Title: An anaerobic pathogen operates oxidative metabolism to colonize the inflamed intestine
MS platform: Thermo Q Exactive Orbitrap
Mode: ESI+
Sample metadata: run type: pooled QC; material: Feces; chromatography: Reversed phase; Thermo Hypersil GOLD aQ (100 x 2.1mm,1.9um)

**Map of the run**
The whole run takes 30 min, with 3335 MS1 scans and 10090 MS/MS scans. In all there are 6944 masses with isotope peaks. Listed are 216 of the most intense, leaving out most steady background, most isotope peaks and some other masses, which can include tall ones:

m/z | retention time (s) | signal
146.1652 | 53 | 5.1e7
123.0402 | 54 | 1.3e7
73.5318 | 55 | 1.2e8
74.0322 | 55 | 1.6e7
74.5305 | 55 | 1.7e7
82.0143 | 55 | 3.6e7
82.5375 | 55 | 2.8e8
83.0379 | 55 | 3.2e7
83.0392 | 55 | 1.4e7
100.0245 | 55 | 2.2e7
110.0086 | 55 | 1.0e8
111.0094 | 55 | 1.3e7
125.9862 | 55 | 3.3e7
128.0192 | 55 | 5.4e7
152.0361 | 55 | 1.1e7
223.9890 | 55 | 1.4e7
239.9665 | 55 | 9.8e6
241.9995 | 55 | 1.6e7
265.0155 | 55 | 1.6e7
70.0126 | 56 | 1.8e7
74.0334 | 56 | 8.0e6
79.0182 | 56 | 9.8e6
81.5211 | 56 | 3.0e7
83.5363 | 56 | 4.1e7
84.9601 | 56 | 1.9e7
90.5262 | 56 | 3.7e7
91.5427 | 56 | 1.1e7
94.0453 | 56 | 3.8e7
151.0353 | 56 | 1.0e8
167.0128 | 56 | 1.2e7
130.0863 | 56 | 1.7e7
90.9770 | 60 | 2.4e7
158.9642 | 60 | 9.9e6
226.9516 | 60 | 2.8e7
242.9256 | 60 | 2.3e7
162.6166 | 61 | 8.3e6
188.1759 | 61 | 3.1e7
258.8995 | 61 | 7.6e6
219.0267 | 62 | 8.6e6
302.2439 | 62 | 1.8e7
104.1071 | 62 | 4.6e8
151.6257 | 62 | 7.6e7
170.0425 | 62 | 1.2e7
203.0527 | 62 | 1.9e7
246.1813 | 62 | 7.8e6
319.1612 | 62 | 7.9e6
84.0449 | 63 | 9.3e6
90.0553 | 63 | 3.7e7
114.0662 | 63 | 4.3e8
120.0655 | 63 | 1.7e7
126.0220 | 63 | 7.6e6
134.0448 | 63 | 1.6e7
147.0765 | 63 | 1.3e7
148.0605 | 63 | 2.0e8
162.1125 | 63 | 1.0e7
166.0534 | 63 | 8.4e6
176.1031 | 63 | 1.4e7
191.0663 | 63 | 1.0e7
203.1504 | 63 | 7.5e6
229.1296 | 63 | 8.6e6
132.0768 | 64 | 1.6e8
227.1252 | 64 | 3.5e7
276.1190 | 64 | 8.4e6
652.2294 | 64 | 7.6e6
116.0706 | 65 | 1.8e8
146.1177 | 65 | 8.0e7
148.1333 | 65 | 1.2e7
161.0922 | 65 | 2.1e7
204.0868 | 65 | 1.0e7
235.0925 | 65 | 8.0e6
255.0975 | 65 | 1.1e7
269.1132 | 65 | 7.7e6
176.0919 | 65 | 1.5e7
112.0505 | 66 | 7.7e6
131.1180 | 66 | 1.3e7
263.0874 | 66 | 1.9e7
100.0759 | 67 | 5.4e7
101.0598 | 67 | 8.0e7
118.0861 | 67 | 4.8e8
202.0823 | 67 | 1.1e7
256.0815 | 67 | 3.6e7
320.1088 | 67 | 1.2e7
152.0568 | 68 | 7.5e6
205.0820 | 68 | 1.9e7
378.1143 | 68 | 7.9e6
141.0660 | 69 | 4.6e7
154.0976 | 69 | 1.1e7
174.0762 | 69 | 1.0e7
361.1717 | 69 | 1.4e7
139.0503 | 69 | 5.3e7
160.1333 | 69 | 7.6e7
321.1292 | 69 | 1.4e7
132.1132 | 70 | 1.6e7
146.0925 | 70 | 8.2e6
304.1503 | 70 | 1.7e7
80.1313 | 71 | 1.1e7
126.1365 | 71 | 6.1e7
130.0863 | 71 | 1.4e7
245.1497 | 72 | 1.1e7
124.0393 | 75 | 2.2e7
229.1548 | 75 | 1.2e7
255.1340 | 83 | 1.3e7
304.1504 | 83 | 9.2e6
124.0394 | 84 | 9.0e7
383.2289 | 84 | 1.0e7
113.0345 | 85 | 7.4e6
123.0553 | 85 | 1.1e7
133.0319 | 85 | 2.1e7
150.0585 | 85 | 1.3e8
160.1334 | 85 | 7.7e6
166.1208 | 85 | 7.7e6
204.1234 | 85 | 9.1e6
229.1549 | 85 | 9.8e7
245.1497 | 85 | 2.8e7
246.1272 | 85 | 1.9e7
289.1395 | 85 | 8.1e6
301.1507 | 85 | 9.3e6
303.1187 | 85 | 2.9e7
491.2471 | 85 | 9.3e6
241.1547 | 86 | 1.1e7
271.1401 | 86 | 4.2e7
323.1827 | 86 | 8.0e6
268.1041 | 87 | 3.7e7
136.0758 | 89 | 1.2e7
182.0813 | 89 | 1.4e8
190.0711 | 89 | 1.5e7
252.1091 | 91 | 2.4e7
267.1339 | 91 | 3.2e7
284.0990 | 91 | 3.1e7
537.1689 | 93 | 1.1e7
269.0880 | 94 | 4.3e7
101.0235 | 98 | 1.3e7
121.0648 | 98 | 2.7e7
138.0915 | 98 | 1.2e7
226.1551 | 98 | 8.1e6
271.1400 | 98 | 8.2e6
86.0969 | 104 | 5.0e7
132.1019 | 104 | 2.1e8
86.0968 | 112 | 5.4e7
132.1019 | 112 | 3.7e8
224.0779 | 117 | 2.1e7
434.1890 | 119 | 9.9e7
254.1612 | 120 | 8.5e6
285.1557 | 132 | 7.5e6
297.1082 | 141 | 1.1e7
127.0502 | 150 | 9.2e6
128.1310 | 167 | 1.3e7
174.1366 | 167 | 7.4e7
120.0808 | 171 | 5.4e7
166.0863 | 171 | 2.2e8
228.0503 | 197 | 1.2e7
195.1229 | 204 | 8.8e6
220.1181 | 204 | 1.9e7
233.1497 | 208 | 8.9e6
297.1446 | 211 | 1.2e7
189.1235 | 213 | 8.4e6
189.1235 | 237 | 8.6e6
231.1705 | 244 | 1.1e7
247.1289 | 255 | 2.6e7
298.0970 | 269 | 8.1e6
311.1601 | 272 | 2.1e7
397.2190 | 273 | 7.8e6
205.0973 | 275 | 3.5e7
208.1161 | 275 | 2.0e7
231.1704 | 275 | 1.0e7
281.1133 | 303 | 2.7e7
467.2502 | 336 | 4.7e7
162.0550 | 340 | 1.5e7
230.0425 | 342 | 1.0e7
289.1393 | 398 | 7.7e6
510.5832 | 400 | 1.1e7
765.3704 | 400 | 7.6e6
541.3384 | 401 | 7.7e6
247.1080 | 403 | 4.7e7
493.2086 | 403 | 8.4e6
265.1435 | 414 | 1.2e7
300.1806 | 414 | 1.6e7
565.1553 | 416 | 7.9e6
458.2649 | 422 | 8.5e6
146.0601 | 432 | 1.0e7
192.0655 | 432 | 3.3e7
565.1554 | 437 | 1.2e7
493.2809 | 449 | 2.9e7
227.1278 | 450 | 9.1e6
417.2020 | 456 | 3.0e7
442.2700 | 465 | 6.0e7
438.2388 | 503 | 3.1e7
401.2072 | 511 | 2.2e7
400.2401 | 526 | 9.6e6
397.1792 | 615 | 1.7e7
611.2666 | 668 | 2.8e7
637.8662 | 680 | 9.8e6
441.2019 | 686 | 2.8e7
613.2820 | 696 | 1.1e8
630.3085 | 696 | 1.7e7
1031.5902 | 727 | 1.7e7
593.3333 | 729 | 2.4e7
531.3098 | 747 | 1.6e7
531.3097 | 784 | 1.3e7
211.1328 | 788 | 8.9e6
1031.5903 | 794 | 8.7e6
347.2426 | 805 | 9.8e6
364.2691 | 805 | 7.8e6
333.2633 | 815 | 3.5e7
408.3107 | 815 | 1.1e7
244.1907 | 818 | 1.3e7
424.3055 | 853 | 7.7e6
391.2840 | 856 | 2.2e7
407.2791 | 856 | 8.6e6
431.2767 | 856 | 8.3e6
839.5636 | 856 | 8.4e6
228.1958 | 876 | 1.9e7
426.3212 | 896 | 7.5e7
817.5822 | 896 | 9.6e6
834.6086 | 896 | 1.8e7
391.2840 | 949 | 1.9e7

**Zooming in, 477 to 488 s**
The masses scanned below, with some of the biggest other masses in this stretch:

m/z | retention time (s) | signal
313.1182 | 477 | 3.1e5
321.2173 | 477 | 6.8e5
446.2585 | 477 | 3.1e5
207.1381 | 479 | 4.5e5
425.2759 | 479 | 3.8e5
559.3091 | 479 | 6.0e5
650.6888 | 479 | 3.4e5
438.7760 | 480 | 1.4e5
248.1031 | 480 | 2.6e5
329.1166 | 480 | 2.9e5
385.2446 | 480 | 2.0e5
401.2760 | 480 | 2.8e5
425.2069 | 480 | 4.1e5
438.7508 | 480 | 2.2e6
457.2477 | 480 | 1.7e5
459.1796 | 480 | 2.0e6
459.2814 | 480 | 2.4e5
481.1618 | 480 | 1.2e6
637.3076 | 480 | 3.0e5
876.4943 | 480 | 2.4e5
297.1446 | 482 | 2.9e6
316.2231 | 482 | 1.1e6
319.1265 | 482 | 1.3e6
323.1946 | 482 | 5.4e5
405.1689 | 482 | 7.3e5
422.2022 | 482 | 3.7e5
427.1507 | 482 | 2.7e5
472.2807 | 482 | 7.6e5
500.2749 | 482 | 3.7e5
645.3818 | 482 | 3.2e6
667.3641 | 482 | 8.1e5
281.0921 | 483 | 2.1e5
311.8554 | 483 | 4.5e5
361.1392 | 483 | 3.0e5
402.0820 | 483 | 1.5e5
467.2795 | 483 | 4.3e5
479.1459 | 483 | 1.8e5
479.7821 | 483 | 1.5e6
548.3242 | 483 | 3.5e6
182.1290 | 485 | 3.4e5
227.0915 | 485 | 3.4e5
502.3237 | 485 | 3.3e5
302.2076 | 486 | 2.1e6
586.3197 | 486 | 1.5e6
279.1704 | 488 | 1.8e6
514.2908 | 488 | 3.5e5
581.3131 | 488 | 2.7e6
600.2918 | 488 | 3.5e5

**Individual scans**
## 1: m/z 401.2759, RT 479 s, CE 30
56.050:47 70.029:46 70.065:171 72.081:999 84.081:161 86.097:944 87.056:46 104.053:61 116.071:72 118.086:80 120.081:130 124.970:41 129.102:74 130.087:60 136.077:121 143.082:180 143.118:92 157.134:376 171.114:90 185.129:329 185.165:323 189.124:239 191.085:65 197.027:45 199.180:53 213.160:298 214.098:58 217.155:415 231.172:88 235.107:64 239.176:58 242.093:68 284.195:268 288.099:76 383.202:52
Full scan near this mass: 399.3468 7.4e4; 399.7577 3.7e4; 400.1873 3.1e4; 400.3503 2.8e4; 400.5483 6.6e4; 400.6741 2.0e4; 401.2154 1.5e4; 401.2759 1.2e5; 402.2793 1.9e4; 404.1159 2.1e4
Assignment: Likely formula C19H36N4O5 ([M+H]+, ion C19H37N4O5+). Class: Polypeptides.
Annotated peaks:
- 239.176 C13H23N2O2+ (C6H14N2O3 lost)
- 217.155 C10H21N2O3+ (C9H16N2O2 lost)
- 214.098 C12H12N3O+
- 213.160 C11H21N2O2+ (C8H16N2O3 lost)
- 189.124 C8H17N2O3+
- 185.165 C10H21N2O+
- 185.129 C9H17N2O2+
- 171.114 C8H15N2O2+
- 157.134 C8H17N2O+
- 143.118 C7H15N2O+
- 143.082 C6H11N2O2+
- 136.077 C8H10NO+
- 130.087 C6H12NO2+
- 129.102 C6H13N2O+
- 120.081 C8H10N+
- 118.086 C5H12NO2+
- 116.071 C5H10NO2+
- 87.056 C3H7N2O+
- 86.097 C5H12N+
- 84.081 C5H10N+
- 72.081 C4H10N+
- 70.065 C4H8N+
- 70.029 C3H4NO+
- 56.050 C3H6N+
Chance of each structure for C19H36N4O5 [M+H]+:
- CCC(C)C(NC(=O)C(C)N)C(=O)NC(C(=O)NC(C(=O)O)C(C)C)C(C)C, p=29%
- CC(C)CC(NC(=O)C(C)N)C(=O)NC(C(=O)NC(C(=O)O)C(C)C)C(C)C (in silico), p=3%
- none of these, p=68%

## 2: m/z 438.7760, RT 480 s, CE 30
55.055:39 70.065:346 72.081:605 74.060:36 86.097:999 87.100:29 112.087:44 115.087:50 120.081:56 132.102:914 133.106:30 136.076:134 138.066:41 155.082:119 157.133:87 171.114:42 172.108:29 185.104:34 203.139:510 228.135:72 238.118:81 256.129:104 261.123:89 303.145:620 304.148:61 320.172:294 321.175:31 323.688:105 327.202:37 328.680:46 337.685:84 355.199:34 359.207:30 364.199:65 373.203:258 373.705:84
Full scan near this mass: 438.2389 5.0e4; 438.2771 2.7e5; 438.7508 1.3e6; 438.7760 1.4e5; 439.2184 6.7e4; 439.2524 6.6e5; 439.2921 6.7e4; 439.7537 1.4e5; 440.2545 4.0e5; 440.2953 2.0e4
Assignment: By mass alone: 157.133 C8H17N2O+, 155.082 C7H11N2O2+, 136.076 C8H10NO+, 132.102 C6H14NO2+, 120.081 C8H10N+, 115.087 C5H11N2O+, 86.097 C5H12N+, 72.081 C4H10N+, 70.065 C4H8N+. Formula: undetermined. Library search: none. The spectrum may be mixed.

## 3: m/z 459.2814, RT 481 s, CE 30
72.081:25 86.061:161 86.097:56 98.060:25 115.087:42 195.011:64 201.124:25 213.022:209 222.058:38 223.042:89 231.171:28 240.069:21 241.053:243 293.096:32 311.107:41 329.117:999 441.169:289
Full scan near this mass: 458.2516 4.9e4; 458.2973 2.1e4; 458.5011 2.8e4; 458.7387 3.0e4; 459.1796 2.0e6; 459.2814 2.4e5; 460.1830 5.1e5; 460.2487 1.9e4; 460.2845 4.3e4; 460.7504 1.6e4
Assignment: By mass alone: 86.097 C5H12N+, 86.061 C4H8NO+. Formula: undetermined. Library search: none. The spectrum may be mixed.

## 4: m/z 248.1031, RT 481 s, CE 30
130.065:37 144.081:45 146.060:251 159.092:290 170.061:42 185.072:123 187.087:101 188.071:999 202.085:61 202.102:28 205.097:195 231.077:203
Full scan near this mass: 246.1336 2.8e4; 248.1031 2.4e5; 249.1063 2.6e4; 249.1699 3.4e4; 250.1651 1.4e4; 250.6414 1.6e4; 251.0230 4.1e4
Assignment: [M+H]+ of C12H13N3O3; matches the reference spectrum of NC(=O)NC(Cc1c[nH]c2ccccc12)C(=O)O.
Annotated peaks:
- 231.077 C12H11N2O3+ (NH3 lost)
- 205.097 C11H13N2O2+ (HNCO lost)
- 188.071 C11H10NO2+ (CH4N2O lost)
- 187.087 C11H11N2O+ (CH3NO2 lost)
- 185.072 C11H9N2O+ (CH5NO2 lost)
- 159.092 C10H11N2+ tryptophan immonium
- 146.060 C9H8NO+ (C3H6N2O2 lost)
- 144.081 C10H10N+ (C2H4N2O3 lost)
- 130.065 C9H8N+ indolylmethyl (quinolinium)

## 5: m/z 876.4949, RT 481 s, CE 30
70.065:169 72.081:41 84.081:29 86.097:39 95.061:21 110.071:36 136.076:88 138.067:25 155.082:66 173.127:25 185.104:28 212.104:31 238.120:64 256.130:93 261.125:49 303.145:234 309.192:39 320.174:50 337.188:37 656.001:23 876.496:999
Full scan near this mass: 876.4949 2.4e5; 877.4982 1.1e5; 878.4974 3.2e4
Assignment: By mass alone: 155.082 C7H11N2O2+, 136.076 C8H10NO+, 110.071 C5H8N3+, 86.097 C5H12N+, 84.081 C5H10N+, 72.081 C4H10N+, 70.065 C4H8N+. Formula: undetermined. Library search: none.

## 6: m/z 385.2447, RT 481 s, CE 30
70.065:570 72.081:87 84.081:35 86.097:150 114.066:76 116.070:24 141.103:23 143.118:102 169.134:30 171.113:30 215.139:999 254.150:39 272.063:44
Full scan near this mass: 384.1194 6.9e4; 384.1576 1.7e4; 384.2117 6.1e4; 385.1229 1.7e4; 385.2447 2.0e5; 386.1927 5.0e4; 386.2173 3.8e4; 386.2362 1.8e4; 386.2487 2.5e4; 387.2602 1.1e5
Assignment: Likely formula C18H32N4O5 ([M+H]+, ion C18H33N4O5+). Class: Polypeptides.
Annotated peaks:
- 215.139 C10H19N2O3+ (C8H14N2O2 lost)
- 143.118 C7H15N2O+
- 114.066 C4H8N3O+
- 86.097 C5H12N+
- 72.081 C4H10N+
- 70.065 C4H8N+
Chance of each structure for C18H32N4O5 [M+H]+:
- CCC(C)C(NC(=O)CN)C(=O)N1CCCC1C(=O)NC(C(=O)O)C(C)C (in silico), p=13%
- CC(C)CC(NC(=O)CN)C(=O)N1CCCC1C(=O)NC(C(=O)O)C(C)C (in silico), p=5%
- none of these, p=82%

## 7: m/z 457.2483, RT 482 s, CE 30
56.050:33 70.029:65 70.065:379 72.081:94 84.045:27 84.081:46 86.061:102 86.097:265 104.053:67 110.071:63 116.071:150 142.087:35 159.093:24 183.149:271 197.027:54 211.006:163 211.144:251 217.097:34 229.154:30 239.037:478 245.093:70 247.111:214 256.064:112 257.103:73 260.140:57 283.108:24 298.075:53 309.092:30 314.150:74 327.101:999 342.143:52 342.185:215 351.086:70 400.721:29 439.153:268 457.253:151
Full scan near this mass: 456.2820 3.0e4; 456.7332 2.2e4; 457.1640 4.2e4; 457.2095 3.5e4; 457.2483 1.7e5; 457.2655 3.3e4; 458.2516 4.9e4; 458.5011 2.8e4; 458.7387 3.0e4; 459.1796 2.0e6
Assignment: Ranked ion formulas (unconfirmed): C21H37N4O5S+ 0.50. Top candidate: [M+H]+ of C21H36N4O5S. If C21H37N4O5S+: fragments: 342.185 C16H28N3O3S+, 327.101 C14H19N2O5S+, 298.075 C13H16NO5S+, 260.140 C14H18N3O2+, 256.064 C11H14NO4S+, 239.037 C11H11O4S+, 211.144 C11H19N2O2+, 211.006 C9H7O4S+, 197.027 C9H9O3S+, 183.149 C10H19N2O+, 116.071 C5H10NO2+, 110.071 C5H8N3+, 104.053 C4H10NS+, 86.097 C5H12N+, 86.061 C4H8NO+, 84.081 C5H10N+, 72.081 C4H10N+, 70.065 C4H8N+, 70.029 C3H4NO+. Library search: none.

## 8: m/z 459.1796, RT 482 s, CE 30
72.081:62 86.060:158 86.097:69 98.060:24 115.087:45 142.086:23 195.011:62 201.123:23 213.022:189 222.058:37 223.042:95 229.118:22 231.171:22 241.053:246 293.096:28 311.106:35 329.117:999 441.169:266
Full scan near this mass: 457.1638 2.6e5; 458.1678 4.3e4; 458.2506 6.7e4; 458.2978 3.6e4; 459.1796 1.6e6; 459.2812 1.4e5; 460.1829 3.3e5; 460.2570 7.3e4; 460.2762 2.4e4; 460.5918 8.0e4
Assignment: Likely formula C20H30N2O8S ([M+H]+, ion C20H31N2O8S+).
Annotated peaks:
- 441.169 C20H29N2O7S+ (H2O lost)
- 329.117 C14H21N2O5S+ (C6H10O3 lost)
- 241.053 C11H13O4S+
- 223.042 C11H11O3S+
- 213.022 C9H9O4S+
- 195.011 C9H7O3S+
- 115.087 C5H11N2O+
- 86.097 C5H12N+
- 86.060 C4H8NO+
- 72.081 C4H10N+

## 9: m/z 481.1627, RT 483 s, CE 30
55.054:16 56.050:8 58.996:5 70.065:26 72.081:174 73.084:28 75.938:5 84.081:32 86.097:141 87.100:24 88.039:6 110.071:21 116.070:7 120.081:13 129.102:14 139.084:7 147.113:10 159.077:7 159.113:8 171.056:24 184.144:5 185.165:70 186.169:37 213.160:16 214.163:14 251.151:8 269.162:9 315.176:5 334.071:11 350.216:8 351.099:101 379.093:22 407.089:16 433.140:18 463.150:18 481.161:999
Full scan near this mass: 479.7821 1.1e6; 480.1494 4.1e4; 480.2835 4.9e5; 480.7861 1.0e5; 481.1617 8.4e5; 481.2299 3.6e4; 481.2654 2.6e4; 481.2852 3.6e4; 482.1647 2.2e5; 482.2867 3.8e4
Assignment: Elutes with scan 8, and the two masses fit one molecule, C20H30N2O8S, as [M+H]+ there and [M+Na]+ here. That would make the ion C20H30N2NaO8S+.
Annotated peaks:
- 481.161 precursor
- 463.150 C20H28N2NaO7S+ (H2O lost)
- 433.140 C19H26N2NaO6S+ (CH4O2 lost)
- 407.089 C16H20N2NaO7S+ (C4H10O lost)
- 379.093 C15H20N2NaO6S+ (C5H10O2 lost)
- 351.099 C14H20N2NaO5S+ (C6H10O3 lost)
- 334.071 C14H17NNaO5S+ (C6H13NO3 lost)
- 269.162 C15H22N2NaO+
- 214.163 C12H24NS+
- 213.160 C11H21N2O2+
- 185.165 C10H21N2O+
- 159.113 C7H15N2O2+
- 147.113 C6H15N2O2+
- 129.102 C6H13N2O+
- 120.081 C8H10N+
- 86.097 C5H12N+
- 84.081 C5H10N+
- 72.081 C4H10N+
- 70.065 C4H8N+
- 56.050 C3H6N+
- 55.054 C4H7+

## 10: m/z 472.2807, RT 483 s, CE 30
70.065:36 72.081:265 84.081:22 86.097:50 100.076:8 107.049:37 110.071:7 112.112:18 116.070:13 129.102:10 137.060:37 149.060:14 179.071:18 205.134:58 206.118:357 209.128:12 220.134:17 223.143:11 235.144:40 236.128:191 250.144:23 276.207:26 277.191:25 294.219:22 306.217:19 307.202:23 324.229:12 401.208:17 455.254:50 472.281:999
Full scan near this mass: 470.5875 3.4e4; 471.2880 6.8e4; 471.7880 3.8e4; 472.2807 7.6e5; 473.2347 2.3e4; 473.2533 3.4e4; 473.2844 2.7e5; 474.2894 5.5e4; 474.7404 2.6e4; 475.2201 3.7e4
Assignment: Likely formula C26H37N3O5 ([M+H]+, ion C26H38N3O5+). Class: Phenols.
Annotated peaks:
- 472.281 precursor
- 455.254 C26H35N2O5+ (NH3 lost)
- 401.208 C22H29N2O5+ (C4H9N lost)
- 307.202 C17H27N2O3+ (C9H11NO2 lost)
- 306.217 C17H28N3O2+ (C9H10O3 lost)
- 277.191 C16H25N2O2+ (C10H13NO3 lost)
- 276.207 C16H26N3O+ (C10H12O4 lost)
- 250.144 C14H20NO3+
- 236.128 C13H18NO3+
- 235.144 C13H19N2O2+
- 220.134 C13H18NO2+
- 206.118 C12H16NO2+
- 205.134 C12H17N2O+
- 179.071 C10H11O3+
- 137.060 C8H9O2+
- 112.112 C7H14N+
- 107.049 C7H7O+
- 86.097 C5H12N+
- 84.081 C5H10N+
- 72.081 C4H10N+
- 70.065 C4H8N+
Chance of each structure for C26H37N3O5 [M+H]+:
- COc1cc(CCC(=O)NCCCN(CCCCN)C(=O)CCc2ccc(O)cc2)ccc1O (in silico), p=12%
- COc1cc(CCC(=O)N(CCCCN)CCCNC(=O)CCc2ccc(O)cc2)ccc1O (in silico), p=5%
- none of these, p=83%

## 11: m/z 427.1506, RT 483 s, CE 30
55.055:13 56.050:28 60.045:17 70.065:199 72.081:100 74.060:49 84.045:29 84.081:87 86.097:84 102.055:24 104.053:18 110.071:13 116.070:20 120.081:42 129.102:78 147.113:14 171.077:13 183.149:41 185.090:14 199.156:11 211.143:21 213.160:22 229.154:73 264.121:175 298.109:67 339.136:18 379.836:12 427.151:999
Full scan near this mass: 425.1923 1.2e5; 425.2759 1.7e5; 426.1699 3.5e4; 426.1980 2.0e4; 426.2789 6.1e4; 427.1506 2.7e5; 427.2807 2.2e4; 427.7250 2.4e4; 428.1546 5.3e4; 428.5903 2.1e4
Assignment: Neutral losses: C5H7NO3 to 298.109. By mass alone: 171.077 C7H11N2O3+, 147.113 C6H15N2O2+, 129.102 C6H13N2O+, 120.081 C8H10N+, 116.070 C5H10NO2+, 102.055 C4H8NO2+, 86.097 C5H12N+, 84.081 C5H10N+, 84.045 C4H6NO+, 74.060 C3H8NO+, 72.081 C4H10N+, 70.065 C4H8N+, 60.045 C2H6NO+, 56.050 C3H6N+, 55.055 C4H7+. Formula: undetermined. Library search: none.

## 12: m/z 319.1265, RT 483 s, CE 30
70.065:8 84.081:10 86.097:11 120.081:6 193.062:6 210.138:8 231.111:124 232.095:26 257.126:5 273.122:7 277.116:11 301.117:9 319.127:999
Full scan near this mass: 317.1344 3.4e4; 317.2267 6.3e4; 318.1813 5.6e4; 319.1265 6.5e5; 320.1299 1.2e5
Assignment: Likely formula C14H20N2O5 ([M+Na]+, ion C14H20N2NaO5+). Class: Carboxylic acids and derivatives.
Annotated peaks:
- 319.127 precursor
- 301.117 C14H18N2NaO4+ (H2O lost)
- 277.116 C12H18N2NaO4+ (C2H2O lost)
- 257.126 C13H18N2NaO2+ (CH2O3 lost)
- 232.095 C11H15NNaO3+ (C3H5NO2 lost)
- 231.111 C11H16N2NaO2+ (C3H4O3 lost)
- 120.081 C8H10N+ (C6H10NNaO5 lost)
- 86.097 C5H12N+
- 84.081 C5H10N+
- 70.065 C4H8N+

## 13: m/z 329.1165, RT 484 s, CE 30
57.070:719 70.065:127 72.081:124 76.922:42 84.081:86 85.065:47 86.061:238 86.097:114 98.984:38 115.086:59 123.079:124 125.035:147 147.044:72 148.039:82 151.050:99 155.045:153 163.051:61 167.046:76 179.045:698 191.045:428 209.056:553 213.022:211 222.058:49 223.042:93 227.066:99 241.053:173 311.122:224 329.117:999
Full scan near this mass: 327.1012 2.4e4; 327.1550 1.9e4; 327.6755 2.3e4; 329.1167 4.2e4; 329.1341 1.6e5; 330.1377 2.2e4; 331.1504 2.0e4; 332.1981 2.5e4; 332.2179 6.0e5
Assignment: Elutes with scan 8, which has this ion among its fragments, so it may be a piece broken off in the ion source. Without that clue: Ion formula probably C14H21N2O5S+. The spectrum may be mixed.
Annotated peaks:
- 329.117 precursor
- 241.053 C11H13O4S+ (C3H8N2O lost)
- 227.066 C9H11N2O5+ (C5H10S lost)
- 223.042 C11H11O3S+ (C3H10N2O2 lost)
- 222.058 C11H12NO2S+ (C3H9NO3 lost)
- 213.022 C9H9O4S+ (C5H12N2O lost)
- 209.056 C9H9N2O4+ (C5H12OS lost)
- 191.045 C9H7N2O3+
- 179.045 C8H7N2O3+ (C6H14O2S lost)
- 167.046 C7H7N2O3+ (C7H14O2S lost)
- 163.051 C8H7N2O2+ (C6H14O3S lost)
- 155.045 C6H7N2O3+ (C8H14O2S lost)
- 151.050 C7H7N2O2+ (C7H14O3S lost)
- 148.039 C8H6NO2+ (C6H15NO3S lost)
- 147.044 C9H7O2+ (C5H14N2O3S lost)
- 125.035 C5H5N2O2+
- 115.086 C5H11N2O+
- 86.097 C5H12N+
- 86.061 C4H8NO+
- 85.065 C5H9O+
- 84.081 C5H10N+
- 72.081 C4H10N+
- 70.065 C4H8N+
- 57.070 C4H9+
Chance of each structure for C14H20N2O5S [M+H]+:
- CC1=C(C(=O)OCOC(=O)C(C)(C)C)N2C(=O)C(N)C2SC1, p=12%
- none of these, p=88%

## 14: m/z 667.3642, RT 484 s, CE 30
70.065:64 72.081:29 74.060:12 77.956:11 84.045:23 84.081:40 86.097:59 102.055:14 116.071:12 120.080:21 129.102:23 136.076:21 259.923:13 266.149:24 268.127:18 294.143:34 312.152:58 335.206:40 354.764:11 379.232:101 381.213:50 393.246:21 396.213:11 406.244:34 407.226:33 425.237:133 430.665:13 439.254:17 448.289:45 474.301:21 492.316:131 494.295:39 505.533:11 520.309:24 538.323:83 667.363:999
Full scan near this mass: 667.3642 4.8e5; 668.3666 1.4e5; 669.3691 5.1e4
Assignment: Likely formula C29H52N6O10 ([M+Na]+, ion C29H52N6NaO10+).
Annotated peaks:
- 667.363 precursor
- 520.309 C23H47NNaO10+ (C6H5N5 lost)
- 396.213 C19H30N3O6+
- 393.246 C15H33N6O6+
- 294.143 C12H21N3NaO4+
- 268.127 C10H19N3NaO4+
- 266.149 C13H20N3O3+
- 136.076 C8H10NO+
- 129.102 C6H13N2O+
- 120.080 C8H10N+
- 116.071 C5H10NO2+
- 102.055 C4H8NO2+
- 86.097 C5H12N+
- 84.081 C5H10N+
- 84.045 C4H6NO+
- 74.060 C3H8NO+
- 72.081 C4H10N+
- 70.065 C4H8N+

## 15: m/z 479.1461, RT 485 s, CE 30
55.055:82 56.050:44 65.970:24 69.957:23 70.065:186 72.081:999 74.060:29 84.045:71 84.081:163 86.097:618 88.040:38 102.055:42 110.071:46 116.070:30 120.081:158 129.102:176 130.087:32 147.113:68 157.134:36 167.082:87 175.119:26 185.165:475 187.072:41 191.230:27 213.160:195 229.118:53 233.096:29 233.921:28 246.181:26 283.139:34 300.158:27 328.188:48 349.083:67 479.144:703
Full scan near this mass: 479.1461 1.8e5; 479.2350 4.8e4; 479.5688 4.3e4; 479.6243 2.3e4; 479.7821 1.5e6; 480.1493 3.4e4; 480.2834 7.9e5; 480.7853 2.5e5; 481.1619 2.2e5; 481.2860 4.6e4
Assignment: By mass alone: 167.082 C8H11N2O2+, 147.113 C6H15N2O2+, 129.102 C6H13N2O+, 120.081 C8H10N+, 86.097 C5H12N+, 84.081 C5H10N+, 72.081 C4H10N+, 70.065 C4H8N+, 55.055 C4H7+. Formula: undetermined. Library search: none. The spectrum may be mixed.

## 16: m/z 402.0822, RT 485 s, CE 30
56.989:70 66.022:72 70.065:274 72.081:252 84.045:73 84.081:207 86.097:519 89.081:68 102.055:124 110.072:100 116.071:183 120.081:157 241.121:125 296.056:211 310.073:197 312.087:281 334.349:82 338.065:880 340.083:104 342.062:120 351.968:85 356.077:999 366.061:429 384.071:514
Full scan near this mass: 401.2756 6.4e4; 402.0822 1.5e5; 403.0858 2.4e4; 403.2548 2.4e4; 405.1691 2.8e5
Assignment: Likely formula C19H15NO9 ([M+H]+, ion C19H16NO9+).
Annotated peaks:
- 384.071 C19H14NO8+ (H2O lost)
- 366.061 C19H12NO7+ (2 H2O lost)
- 356.077 C18H14NO7+ (CH2O2 lost)
- 342.062 C17H12NO7+ (C2H4O2 lost)
- 312.087 C17H14NO5+ (C2H2O4 lost)
- 296.056 C16H10NO5+ (C3H6O4 lost)
- 120.081 C8H10N+
- 102.055 C4H8NO2+
- 84.045 C4H6NO+
- 70.065 C4H8N+

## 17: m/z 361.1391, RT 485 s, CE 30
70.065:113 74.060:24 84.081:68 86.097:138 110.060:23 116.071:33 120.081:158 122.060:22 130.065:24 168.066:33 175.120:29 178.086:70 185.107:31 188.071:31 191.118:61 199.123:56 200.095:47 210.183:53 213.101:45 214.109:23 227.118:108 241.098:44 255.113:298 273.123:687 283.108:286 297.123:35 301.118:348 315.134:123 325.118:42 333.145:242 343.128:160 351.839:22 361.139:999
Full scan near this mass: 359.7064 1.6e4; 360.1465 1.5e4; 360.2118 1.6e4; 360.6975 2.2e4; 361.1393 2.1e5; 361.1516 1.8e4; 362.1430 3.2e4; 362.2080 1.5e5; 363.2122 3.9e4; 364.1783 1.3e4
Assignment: Likely formula C18H20N2O6 ([M+H]+, ion C18H21N2O6+).
Annotated peaks:
- 361.139 precursor
- 333.145 C17H21N2O5+ (CO lost)
- 325.118 C18H17N2O4+ (2 H2O lost)
- 315.134 C17H19N2O4+ (CH2O2 lost)
- 301.118 C16H17N2O4+ (C2H4O2 lost)
- 297.123 C17H17N2O3+ (CH2O2 + H2O lost)
- 283.108 C16H15N2O3+ (C2H6O3 lost)
- 273.123 C15H17N2O3+ (C3H4O3 lost)
- 255.113 C15H15N2O2+ (C3H6O4 lost)
- 241.098 C14H13N2O2+ (C4H8O4 lost)
- 227.118 C14H15N2O+ (C4H6O5 lost)
- 199.123 C13H15N2+ (C5H6O6 lost)
- 191.118 C11H15N2O+ (C7H6O5 lost)
- 188.071 C11H10NO2+ (C7H11NO4 lost)
- 185.107 C12H13N2+ (C6H8O6 lost)
- 178.086 C10H12NO2+ (C8H9NO4 lost)
- 168.066 C8H10NO3+ (C10H11NO3 lost)
- 120.081 C8H10N+
- 116.071 C5H10NO2+
- 86.097 C5H12N+
- 84.081 C5H10N+
- 70.065 C4H8N+
Chance of each structure for C18H20N2O6 [M+H]+:
- CC1=C(CCC(=O)O)C(=Cc2[nH]c(C=O)c(C)c2CCC(=O)O)NC1=O (in silico), p=9%
- Cc1c(-c2[nH]c(C=O)c(CCC(=O)O)c2C)[nH]c(C=O)c1CCC(=O)O (in silico), p=3%
- Cc1c(C=O)[nH]c(-c2[nH]c(C=O)c(C)c2CCC(=O)O)c1CCC(=O)O (in silico), p=3%
- none of these, p=85%

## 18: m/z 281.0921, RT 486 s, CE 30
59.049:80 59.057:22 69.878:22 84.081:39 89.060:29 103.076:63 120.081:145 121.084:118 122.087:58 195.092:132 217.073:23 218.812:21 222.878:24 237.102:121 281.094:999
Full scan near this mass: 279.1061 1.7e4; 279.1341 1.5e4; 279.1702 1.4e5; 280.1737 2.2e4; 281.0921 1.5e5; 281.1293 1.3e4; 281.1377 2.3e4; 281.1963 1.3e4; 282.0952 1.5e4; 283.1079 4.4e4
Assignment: Composition C16H13N2O3+; not identified further. A better scan would help confirm this.

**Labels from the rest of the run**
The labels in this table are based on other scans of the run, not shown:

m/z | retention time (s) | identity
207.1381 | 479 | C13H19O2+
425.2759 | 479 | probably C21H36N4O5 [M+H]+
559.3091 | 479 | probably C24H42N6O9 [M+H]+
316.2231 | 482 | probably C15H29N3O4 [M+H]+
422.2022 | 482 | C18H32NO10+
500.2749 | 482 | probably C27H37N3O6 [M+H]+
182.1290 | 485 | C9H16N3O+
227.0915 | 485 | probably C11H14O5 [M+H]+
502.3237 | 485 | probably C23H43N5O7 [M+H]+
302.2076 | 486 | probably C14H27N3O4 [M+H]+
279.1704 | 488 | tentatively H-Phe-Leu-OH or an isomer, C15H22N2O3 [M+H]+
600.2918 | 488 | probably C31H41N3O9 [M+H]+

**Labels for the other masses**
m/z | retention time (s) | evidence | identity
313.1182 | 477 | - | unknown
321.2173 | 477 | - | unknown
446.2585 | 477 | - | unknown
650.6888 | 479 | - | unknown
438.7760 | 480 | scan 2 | unknown
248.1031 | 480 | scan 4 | putatively NC(=O)NC(Cc1c[nH]c2ccccc12)C(=O)O, C12H13N3O3 [M+H]+
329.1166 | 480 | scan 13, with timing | C14H21N2O5S+, probably an in-source fragment of the molecule that gives 459.1796 (C20H30N2O8S)
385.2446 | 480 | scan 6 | probably C18H32N4O5 [M+H]+
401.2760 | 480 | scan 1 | probably C19H36N4O5 [M+H]+
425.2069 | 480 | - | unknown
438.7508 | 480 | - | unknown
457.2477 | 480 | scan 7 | unknown
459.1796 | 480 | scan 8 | probably C20H30N2O8S [M+H]+
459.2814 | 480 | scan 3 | unknown
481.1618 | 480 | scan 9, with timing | probably [M+Na]+ of the molecule that gives 459.1796 (C20H30N2O8S)
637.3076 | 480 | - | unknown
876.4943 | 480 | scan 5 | unknown
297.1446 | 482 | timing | probably [M+H]+ of the molecule that gives 319.1265 (C14H20N2O5)
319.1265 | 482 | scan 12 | probably C14H20N2O5 [M+Na]+
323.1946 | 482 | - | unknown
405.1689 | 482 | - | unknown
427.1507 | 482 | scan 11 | unknown
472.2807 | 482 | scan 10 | probably C26H37N3O5 [M+H]+
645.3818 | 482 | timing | probably [M+H]+ of the molecule that gives 667.3641 (C29H52N6O10)
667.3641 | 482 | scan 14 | probably C29H52N6O10 [M+Na]+
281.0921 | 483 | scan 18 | probably C16H13N2O3+
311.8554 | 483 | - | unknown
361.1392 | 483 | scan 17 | probably C18H20N2O6 [M+H]+
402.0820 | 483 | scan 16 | probably C19H15NO9 [M+H]+
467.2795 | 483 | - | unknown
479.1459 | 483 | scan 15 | unknown
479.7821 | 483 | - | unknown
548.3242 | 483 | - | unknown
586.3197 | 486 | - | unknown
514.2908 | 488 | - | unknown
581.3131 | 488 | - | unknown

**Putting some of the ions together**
- At 480 s, 3 masses probably come from one molecule, C20H30N2O8S: 459.1796 [M+H]+, 481.1618 [M+Na]+ and 329.1166 fragment.
- At 482 s, 2 masses probably come from one molecule, C14H20N2O5: 319.1265 [M+Na]+ and 297.1446 [M+H]+.
- At 482 s, 2 masses probably come from one molecule, C29H52N6O10: 667.3641 [M+Na]+ and 645.3818 [M+H]+.